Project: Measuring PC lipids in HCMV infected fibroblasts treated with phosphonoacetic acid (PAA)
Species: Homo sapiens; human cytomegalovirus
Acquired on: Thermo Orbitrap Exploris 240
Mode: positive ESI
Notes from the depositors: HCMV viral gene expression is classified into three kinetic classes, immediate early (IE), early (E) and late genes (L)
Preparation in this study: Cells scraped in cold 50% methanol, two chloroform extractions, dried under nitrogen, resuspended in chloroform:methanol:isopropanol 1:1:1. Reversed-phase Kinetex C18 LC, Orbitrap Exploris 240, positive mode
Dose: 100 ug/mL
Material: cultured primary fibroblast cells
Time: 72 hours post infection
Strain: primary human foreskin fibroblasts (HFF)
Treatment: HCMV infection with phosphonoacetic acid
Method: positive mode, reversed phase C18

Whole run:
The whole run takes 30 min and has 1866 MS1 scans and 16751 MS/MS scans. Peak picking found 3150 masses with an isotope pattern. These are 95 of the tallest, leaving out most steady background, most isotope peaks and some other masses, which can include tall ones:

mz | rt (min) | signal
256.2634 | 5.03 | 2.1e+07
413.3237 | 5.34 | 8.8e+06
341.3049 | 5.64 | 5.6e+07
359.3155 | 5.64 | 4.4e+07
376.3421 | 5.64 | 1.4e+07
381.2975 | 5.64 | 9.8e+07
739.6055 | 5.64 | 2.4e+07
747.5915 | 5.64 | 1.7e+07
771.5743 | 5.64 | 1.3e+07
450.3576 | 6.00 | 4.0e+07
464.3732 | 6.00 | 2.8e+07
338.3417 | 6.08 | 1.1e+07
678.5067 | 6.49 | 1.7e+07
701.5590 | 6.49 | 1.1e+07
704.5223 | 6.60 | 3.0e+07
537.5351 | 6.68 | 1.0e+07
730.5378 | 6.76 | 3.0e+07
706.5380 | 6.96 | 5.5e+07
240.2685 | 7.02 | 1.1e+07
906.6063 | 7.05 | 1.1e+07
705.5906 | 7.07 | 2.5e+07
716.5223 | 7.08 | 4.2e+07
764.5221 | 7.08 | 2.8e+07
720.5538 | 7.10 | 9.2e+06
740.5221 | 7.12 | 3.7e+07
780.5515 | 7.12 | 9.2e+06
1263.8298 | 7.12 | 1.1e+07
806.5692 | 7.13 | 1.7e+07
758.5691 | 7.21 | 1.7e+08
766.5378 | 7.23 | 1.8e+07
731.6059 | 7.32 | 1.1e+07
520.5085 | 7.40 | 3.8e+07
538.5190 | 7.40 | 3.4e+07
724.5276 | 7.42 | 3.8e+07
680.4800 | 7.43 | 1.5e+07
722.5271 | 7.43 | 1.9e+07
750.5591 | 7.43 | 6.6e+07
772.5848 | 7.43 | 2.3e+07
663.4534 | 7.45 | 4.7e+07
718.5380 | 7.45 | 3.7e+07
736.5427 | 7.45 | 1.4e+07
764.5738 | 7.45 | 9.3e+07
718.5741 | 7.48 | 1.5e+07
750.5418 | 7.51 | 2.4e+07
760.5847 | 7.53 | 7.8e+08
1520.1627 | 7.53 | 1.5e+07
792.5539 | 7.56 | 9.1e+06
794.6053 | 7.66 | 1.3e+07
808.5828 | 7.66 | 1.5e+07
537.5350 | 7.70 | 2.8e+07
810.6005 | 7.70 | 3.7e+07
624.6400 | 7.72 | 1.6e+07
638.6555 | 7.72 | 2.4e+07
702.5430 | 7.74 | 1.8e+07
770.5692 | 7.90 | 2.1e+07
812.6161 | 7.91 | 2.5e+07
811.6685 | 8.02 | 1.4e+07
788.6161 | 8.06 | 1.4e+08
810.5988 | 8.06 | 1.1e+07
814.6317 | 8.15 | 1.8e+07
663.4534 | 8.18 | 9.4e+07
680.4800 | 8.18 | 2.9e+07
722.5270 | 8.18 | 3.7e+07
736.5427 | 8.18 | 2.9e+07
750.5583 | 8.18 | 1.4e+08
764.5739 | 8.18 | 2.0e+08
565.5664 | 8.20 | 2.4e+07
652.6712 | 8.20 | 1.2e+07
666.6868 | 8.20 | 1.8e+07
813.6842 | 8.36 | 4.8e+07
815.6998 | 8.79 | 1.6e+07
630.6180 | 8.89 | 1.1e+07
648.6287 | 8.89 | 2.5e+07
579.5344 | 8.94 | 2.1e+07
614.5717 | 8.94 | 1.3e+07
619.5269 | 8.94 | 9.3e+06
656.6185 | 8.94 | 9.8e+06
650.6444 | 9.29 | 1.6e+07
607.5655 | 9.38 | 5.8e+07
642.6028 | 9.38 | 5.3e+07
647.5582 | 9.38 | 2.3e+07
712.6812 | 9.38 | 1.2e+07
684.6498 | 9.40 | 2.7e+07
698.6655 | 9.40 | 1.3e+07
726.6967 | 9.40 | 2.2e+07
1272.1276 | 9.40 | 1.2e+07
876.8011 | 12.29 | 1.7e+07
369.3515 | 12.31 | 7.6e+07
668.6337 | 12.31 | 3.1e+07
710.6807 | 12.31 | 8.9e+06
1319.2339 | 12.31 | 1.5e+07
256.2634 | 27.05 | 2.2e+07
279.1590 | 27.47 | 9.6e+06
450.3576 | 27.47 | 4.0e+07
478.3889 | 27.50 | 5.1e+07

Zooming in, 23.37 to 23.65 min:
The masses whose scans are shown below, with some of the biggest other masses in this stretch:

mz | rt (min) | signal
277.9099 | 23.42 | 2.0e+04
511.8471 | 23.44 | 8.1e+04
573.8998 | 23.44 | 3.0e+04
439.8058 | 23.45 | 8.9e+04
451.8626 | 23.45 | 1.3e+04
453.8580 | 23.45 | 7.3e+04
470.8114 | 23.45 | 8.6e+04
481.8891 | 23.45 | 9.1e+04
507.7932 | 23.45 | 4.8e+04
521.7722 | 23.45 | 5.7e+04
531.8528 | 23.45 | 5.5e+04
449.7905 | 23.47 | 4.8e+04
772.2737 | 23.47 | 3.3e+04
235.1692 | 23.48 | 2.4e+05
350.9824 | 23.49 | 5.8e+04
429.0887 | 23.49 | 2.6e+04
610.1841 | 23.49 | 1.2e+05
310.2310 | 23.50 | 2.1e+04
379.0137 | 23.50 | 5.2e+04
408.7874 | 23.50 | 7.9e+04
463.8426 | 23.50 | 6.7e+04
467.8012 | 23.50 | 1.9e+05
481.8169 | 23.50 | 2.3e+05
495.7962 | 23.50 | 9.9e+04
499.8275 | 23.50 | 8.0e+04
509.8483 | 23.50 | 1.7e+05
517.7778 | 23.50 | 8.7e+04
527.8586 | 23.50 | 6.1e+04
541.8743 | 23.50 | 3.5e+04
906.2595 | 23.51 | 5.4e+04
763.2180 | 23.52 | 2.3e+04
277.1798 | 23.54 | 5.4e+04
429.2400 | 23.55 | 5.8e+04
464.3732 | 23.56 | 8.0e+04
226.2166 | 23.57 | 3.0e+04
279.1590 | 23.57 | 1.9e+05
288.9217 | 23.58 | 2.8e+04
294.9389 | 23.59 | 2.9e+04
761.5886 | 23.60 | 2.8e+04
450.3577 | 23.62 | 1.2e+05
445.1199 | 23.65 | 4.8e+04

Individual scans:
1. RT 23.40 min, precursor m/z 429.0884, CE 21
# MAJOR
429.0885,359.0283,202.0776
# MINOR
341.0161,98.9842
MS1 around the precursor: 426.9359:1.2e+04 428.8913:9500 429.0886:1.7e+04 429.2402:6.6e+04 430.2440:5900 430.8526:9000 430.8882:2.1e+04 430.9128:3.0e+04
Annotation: Likely siloxane background ion. This scan alone may not settle the call. Confidence 0.93. The spectrum may be mixed.

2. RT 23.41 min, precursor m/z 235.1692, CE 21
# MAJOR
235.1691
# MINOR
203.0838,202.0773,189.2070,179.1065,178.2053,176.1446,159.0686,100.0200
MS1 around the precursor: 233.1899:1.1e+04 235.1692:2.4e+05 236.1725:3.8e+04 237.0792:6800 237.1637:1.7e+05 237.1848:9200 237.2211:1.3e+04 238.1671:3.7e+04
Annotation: Tentative composition C15H23O2+. This scan alone may not settle the call.

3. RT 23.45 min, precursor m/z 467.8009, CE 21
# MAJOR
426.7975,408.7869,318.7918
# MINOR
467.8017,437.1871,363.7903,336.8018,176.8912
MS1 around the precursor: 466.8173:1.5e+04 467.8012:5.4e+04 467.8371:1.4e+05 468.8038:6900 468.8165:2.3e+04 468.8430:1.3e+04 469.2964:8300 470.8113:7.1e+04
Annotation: Likely inorganic or metal-containing ion. Confidence 0.80. The spectrum may be mixed.

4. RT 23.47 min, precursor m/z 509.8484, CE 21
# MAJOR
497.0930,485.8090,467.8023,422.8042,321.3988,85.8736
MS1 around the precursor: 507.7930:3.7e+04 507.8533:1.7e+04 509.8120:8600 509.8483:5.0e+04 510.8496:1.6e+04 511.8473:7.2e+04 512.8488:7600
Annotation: Likely inorganic or metal-containing ion. Confidence 0.65.

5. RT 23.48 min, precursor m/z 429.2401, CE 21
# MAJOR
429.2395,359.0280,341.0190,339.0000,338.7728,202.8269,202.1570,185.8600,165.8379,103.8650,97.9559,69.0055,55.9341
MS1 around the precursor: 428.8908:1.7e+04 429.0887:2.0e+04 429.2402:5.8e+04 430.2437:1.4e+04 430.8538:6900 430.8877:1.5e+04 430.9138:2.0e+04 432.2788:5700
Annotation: Likely siloxane background ion. This scan alone may not settle the call. Confidence 0.93.

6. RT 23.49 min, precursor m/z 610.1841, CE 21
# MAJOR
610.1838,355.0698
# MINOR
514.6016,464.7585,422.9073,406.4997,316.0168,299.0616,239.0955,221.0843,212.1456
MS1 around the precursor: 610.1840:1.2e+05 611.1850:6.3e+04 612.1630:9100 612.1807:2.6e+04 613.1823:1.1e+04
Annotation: Likely siloxane background ion. This scan alone may not settle the call. Confidence 0.93.

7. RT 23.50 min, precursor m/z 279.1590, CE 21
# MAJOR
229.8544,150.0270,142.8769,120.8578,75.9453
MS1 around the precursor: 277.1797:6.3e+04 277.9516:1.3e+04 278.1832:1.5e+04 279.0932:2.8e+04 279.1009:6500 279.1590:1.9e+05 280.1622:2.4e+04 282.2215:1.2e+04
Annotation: Composition C16H23O4+; not identified further. This scan alone may not settle the call. Some main peaks are unassigned, so the spectrum may be mixed.

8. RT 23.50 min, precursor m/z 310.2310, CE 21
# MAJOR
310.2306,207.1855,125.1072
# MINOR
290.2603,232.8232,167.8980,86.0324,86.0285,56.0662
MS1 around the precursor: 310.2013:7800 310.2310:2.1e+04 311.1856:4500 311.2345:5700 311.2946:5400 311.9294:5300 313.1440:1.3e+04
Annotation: Formula candidates: C17H32N3S+ 0.11.

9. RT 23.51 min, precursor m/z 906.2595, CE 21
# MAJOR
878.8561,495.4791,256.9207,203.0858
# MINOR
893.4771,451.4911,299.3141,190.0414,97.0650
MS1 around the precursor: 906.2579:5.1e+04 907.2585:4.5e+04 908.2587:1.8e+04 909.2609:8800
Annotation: Likely siloxane background ion. This scan alone may not settle the call. Confidence 0.93.

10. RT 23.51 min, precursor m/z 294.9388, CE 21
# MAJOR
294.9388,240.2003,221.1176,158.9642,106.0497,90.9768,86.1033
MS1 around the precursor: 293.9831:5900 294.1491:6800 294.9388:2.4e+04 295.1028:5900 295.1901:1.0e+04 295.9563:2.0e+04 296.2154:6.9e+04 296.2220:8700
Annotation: Likely salt cluster ion. Confidence 0.96.

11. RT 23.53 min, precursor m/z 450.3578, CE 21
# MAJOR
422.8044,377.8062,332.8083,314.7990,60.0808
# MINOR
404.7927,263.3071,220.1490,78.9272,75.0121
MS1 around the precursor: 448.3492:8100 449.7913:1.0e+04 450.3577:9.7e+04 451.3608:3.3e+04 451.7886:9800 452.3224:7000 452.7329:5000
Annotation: Tentative composition C27H48NO4+. Some main peaks are unassigned, so the spectrum may be mixed.

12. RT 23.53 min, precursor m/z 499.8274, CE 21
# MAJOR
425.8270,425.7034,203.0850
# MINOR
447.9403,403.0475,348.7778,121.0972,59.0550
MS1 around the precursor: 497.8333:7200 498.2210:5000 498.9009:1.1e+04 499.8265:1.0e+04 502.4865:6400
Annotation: Mass differences fit C2H2O3 to 425.8270.

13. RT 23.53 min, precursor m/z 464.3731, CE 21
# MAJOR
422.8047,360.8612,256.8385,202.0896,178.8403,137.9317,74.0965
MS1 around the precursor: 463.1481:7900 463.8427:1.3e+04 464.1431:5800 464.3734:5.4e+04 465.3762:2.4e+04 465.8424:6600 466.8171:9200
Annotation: Tentative composition C28H50NO4+. This scan alone may not settle the call. Some main peaks are unassigned, so the spectrum may be mixed.

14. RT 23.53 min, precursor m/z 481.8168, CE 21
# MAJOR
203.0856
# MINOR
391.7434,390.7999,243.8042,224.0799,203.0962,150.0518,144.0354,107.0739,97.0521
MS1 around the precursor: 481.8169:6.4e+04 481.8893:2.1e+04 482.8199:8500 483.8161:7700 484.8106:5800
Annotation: Likely inorganic or metal-containing ion. This scan alone may not settle the call. Confidence 0.78.

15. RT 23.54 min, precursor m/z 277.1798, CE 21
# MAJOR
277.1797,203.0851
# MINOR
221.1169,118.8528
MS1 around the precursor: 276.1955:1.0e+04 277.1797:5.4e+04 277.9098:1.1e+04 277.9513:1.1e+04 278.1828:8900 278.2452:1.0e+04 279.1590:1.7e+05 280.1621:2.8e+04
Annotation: Composition C17H25O3+; not identified further. This scan alone may not settle the call.

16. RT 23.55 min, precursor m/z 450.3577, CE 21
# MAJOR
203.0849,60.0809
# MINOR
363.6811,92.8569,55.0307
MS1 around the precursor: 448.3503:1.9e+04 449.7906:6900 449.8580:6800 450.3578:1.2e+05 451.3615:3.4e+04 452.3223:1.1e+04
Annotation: Tentative composition C27H48NO4+.

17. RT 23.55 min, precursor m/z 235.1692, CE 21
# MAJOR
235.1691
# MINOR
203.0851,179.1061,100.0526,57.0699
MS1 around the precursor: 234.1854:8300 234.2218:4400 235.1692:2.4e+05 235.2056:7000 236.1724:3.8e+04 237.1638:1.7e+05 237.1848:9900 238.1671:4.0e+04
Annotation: Tentative composition C15H23O2+.

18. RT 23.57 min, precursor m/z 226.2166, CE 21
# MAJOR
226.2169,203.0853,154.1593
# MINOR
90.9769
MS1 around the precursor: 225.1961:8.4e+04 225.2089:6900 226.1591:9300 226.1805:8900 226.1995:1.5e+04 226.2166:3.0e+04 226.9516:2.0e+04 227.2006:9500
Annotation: Tentative composition C14H28NO+. This scan alone may not settle the call. The spectrum may be mixed.

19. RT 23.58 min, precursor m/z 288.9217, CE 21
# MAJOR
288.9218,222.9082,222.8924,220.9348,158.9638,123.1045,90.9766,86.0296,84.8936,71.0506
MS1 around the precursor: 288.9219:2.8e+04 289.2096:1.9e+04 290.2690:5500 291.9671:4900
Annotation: Likely inorganic or metal-containing ion. Confidence 0.65.

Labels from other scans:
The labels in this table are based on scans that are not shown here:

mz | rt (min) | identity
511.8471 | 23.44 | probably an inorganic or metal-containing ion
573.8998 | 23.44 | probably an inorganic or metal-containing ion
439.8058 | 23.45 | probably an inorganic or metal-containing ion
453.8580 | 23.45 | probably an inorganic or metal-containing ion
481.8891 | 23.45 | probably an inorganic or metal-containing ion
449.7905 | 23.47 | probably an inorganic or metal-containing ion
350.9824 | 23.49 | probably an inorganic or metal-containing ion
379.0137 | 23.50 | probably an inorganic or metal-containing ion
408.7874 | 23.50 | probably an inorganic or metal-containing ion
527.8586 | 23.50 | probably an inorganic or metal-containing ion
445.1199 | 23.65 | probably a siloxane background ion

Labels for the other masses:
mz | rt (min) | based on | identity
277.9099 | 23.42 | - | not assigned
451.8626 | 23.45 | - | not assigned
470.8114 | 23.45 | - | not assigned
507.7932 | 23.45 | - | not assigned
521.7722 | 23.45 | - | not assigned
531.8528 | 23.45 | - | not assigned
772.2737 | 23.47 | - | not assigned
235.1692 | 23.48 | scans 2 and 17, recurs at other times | tentatively C15H23O2+ (perhaps background, or a peak's tail)
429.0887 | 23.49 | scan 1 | probably a siloxane background ion
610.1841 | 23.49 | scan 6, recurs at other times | probably a siloxane background ion (perhaps background, or a peak's tail)
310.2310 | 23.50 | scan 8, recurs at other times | not assigned (perhaps background, or a peak's tail)
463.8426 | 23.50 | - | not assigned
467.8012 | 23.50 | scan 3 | probably an inorganic or metal-containing ion
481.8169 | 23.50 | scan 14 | probably an inorganic or metal-containing ion
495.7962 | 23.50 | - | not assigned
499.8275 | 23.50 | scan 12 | not assigned
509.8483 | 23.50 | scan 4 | probably an inorganic or metal-containing ion
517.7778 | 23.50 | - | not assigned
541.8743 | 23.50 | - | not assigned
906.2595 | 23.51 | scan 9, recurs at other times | probably a siloxane background ion (perhaps background, or a peak's tail)
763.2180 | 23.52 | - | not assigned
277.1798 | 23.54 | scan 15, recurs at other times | probably C17H25O3+ (perhaps background, or a peak's tail)
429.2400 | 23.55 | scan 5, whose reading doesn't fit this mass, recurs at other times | not assigned (perhaps background, or a peak's tail)
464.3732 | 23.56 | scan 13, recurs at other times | tentatively C28H50NO4+ (the spectrum may be mixed) (perhaps background, or a peak's tail)
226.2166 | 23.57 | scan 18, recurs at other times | tentatively C14H28NO+ (the spectrum may be mixed) (perhaps background, or a peak's tail)
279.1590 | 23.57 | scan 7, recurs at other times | probably C16H23O4+ (the spectrum may be mixed) (perhaps background, or a peak's tail)
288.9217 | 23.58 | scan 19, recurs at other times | probably an inorganic or metal-containing ion (perhaps background, or a peak's tail)
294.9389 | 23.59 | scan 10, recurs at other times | probably a salt cluster ion (perhaps background, or a peak's tail)
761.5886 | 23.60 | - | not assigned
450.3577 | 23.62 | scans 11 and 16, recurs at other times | tentatively C27H48NO4+ (the spectrum may be mixed) (perhaps background, or a peak's tail)